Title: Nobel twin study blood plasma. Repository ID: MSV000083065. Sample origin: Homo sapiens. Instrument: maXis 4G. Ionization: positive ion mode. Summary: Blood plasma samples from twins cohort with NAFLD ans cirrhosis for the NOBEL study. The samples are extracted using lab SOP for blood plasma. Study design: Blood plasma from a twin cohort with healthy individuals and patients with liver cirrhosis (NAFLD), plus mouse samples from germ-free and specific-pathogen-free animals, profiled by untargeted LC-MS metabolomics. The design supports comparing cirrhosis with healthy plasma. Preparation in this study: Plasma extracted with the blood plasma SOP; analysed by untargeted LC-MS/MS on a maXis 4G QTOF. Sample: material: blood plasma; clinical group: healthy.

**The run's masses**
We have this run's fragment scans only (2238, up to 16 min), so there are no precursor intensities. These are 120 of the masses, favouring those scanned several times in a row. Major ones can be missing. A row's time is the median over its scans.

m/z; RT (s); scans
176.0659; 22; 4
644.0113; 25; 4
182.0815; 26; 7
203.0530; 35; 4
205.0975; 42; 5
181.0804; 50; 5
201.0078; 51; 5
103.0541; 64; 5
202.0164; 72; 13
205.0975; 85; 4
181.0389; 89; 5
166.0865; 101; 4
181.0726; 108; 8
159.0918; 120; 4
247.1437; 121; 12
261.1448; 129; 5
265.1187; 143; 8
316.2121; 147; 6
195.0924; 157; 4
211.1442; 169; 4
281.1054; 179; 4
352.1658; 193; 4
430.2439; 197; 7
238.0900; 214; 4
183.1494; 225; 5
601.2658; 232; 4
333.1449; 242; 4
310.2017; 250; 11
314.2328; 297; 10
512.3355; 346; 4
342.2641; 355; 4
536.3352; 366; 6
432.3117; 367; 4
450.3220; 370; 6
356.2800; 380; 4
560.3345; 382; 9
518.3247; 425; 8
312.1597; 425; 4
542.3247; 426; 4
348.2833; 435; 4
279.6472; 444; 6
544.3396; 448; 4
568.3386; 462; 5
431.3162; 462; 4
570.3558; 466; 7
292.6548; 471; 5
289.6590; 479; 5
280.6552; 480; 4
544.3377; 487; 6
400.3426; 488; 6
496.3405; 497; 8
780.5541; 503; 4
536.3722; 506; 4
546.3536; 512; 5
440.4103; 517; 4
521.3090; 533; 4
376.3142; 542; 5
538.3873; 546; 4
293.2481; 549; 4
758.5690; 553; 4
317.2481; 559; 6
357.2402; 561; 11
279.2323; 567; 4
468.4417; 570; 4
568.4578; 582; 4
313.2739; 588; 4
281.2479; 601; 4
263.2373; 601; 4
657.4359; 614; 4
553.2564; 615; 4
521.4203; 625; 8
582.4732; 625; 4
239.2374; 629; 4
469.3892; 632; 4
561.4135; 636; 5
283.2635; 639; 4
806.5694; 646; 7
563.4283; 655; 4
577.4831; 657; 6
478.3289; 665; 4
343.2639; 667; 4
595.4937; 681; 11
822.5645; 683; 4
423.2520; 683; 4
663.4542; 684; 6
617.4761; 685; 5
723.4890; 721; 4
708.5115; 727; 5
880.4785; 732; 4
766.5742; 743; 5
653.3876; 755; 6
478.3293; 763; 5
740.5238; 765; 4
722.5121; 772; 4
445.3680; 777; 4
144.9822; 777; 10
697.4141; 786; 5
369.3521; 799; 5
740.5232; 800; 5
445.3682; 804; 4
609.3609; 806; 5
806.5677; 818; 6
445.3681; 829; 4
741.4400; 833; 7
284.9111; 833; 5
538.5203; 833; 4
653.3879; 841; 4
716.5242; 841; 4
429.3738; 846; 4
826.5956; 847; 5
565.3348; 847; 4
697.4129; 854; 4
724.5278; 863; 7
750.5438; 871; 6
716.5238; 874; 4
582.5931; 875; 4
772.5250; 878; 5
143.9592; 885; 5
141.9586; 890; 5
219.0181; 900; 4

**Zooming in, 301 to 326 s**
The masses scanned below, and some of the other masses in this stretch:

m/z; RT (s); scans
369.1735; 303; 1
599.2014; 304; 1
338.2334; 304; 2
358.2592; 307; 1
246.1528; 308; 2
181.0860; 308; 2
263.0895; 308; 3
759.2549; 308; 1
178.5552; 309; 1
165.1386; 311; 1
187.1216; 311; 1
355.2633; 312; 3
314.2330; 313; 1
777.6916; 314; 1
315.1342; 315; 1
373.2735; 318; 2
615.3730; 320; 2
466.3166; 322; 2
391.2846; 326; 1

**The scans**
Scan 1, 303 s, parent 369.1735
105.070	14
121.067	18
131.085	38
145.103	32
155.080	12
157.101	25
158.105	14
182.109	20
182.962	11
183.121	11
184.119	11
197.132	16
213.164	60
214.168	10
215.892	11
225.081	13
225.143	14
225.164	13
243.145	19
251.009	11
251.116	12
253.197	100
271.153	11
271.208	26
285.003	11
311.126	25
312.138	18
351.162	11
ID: Likely formula C19H28O5S ([M+H]+, ion C19H29O5S+).

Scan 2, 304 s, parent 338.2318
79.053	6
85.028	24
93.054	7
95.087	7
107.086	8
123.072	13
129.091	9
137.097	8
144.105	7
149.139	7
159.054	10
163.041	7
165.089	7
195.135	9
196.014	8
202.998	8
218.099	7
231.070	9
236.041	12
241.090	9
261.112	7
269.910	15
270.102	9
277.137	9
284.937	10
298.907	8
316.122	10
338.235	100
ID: Ion formula probably C19H32NO4+. A better scan would help confirm this.

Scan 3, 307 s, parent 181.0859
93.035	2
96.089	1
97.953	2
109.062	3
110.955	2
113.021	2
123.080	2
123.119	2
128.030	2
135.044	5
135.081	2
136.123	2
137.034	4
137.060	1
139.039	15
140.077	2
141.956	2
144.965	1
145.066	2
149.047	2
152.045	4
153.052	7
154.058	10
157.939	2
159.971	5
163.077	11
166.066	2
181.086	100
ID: Ion formula C10H13O3+; adduct and structure open.

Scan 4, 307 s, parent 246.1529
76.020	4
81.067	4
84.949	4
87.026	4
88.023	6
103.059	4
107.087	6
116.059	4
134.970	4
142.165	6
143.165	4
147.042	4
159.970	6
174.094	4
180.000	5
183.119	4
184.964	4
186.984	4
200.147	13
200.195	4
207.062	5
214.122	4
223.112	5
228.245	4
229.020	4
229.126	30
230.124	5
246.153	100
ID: Ion formula probably C12H24NO2S+. A better scan would help confirm this.

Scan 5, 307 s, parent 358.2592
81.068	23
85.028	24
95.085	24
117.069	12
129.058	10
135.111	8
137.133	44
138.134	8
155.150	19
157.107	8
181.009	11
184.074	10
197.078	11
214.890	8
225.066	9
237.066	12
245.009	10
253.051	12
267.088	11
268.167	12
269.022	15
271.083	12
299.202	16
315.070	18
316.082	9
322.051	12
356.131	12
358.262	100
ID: Low-mass fragments fit 137.133 C10H17+, 85.028 C4H5O2+. No confident formula. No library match.

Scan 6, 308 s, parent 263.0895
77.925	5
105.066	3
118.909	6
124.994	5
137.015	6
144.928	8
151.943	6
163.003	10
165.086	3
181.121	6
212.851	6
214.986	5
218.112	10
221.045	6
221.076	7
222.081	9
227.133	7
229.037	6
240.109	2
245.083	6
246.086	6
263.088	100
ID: Ion formula probably C12H16NaO5+. A better scan would help confirm this.

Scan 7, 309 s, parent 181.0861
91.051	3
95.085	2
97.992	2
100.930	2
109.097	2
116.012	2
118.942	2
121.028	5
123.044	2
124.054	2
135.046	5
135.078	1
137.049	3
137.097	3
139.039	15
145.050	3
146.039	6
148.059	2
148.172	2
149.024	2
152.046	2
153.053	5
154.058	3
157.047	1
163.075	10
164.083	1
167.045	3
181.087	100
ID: Likely formula C10H12O3 ([M+H]+, ion C10H13O3+).

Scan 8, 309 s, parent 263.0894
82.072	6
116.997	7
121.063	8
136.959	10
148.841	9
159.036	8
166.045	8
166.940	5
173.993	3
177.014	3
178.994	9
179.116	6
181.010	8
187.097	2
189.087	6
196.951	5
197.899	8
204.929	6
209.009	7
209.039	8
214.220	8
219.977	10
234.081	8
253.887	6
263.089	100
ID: Ion formula probably C12H16NaO5+. A better scan would help confirm this.

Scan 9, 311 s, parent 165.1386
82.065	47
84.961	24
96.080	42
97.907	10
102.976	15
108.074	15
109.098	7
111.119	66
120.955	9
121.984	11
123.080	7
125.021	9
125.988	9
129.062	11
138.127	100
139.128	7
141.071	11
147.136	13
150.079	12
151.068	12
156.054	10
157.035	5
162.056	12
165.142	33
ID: Ion formula C10H17N2+; adduct and structure open. A better scan would help confirm this.

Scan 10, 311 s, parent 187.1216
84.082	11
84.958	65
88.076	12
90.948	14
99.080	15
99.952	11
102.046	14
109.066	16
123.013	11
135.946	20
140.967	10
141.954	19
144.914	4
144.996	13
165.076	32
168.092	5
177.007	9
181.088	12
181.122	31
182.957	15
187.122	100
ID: No confident formula. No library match.

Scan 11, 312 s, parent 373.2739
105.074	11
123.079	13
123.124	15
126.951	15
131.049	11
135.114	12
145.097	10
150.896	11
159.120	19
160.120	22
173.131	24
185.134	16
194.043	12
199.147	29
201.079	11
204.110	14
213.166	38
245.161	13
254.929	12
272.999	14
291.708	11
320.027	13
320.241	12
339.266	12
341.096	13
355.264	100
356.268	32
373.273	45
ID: Ion formula C24H37O3+; adduct and structure open.

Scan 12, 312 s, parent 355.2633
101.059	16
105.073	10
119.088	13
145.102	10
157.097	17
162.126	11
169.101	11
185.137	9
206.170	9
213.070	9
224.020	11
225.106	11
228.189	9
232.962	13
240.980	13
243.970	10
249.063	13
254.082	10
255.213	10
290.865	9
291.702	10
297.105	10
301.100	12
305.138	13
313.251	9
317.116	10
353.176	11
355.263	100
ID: Ion formula probably C24H35O2+. Some main peaks are unassigned, so the spectrum may be mixed.

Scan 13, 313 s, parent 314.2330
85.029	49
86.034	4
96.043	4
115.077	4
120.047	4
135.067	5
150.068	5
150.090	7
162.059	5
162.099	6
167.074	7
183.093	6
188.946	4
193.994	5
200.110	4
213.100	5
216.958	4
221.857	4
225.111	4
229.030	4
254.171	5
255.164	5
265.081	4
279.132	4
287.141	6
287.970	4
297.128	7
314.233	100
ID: Ion formula probably C17H32NO4+. Estimated probability 0.79.
Annotated peaks:
- 85.029 C4H5O2+
- 314.233 precursor

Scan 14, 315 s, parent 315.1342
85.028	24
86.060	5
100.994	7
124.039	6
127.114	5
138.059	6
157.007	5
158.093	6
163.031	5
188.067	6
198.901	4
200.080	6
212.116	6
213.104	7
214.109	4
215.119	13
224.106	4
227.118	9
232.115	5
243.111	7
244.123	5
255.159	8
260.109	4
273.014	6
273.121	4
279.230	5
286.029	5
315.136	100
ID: Ion formula probably C17H19N2O4+.

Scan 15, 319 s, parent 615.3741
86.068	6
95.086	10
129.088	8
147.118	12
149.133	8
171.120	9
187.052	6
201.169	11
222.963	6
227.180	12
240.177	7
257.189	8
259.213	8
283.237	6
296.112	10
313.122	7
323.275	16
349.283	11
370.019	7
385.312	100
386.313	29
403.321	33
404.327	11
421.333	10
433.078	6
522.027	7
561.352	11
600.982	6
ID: Likely formula C32H54O11 ([M+H]+, ion C32H55O11+).

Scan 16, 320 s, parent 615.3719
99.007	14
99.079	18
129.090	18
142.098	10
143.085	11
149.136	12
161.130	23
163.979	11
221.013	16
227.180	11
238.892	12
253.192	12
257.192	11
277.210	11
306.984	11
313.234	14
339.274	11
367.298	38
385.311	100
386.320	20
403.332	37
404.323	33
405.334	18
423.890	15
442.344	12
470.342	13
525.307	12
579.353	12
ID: Ion formula probably C32H55O11+. A better scan would help confirm this.

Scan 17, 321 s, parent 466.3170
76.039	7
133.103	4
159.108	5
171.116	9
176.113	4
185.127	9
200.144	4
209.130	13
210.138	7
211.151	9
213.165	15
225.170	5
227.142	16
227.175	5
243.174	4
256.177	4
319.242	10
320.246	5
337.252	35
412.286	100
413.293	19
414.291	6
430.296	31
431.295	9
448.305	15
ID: [M+H]+ of C26H43NO6, probably glycocholic acid, CC(CCC(=O)NCC(=O)O)C1CCC2C3C(O)CC4CC(O)CCC4(C)C3CC(O)C12C. Estimated probability 0.87. Class: Steroids and steroid derivatives.
Possible structures for C26H43NO6 [M+H]+ (probability):
- glycocholic acid, CC(CCC(=O)NCC(=O)O)C1CCC2C3C(O)CC4CC(O)CCC4(C)C3CC(O)C12C, p=0.87
- none of these, p=0.13
Annotated peaks:
- 76.039 C2H6NO2+
- 171.116 C13H15+
- 200.144 C14H18N+
- 213.165 C16H21+
- 243.174 C17H23O+
- 319.242 C24H31+
- 412.286 C26H38NO3+ (loss of 3 H2O)
- 413.293 C26H39NO3+•
- 430.296 C26H40NO4+ (loss of 2 H2O)
- 448.305 C26H42NO5+ (loss of H2O)

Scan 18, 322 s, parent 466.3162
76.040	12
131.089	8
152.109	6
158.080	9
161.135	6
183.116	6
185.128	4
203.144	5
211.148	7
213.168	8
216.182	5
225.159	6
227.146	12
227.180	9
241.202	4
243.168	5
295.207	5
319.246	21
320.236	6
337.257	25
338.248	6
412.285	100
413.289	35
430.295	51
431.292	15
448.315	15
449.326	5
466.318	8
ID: [M+H]+ of C26H43NO6; a weak lead is glycocholic acid, CC(CCC(=O)NCC(=O)O)C1CCC2C3C(O)CC4CC(O)CCC4(C)C3CC(O)C12C or something close to it. Estimated probability 0.54. Class: Steroids and steroid derivatives. A better scan would help confirm this.
Annotated peaks:
- 76.040 C2H6NO2+
- 203.144 C14H19O+
- 211.148 C16H19+
- 227.180 C17H23+
- 338.248 C23H32NO+
- 412.285 C26H38NO3+ (loss of 3 H2O)
- 430.295 C26H40NO4+ (loss of 2 H2O)
- 466.318 precursor

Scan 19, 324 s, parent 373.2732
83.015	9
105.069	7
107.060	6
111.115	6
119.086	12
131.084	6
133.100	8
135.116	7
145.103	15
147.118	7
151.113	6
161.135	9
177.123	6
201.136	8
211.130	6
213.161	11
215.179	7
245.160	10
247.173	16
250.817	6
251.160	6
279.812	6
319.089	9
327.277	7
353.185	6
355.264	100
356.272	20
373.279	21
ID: Ion formula probably C24H37O3+. Estimated probability 0.78.
Annotated peaks:
- 105.069 C8H9+
- 119.086 C9H11+
- 135.116 C10H15+
- 147.118 C11H15+
- 215.179 C16H23+
- 355.264 C24H35O2+ (loss of H2O)
- 356.272 C24H36O2+•

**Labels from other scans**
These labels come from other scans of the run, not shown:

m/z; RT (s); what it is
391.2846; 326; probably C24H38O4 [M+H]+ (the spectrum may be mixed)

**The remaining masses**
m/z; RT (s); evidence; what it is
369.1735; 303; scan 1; probably C19H28O5S [M+H]+
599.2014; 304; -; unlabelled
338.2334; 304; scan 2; tentatively C19H32NO4+
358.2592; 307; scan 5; unlabelled
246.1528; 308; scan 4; tentatively C12H24NO2S+
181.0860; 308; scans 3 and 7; probably C10H12O3 [M+H]+
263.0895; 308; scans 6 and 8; tentatively C12H16NaO5+
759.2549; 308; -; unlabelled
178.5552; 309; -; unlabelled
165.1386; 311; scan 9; probably C10H17N2+
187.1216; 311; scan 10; unlabelled
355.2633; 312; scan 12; tentatively C24H35O2+ (the spectrum may be mixed)
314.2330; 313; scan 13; tentatively C17H32NO4+
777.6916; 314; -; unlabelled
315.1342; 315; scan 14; tentatively C17H19N2O4+
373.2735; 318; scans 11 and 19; probably C24H37O3+
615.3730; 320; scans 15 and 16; probably C32H54O11 [M+H]+
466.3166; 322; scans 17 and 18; likely glycocholic acid, C26H43NO6 [M+H]+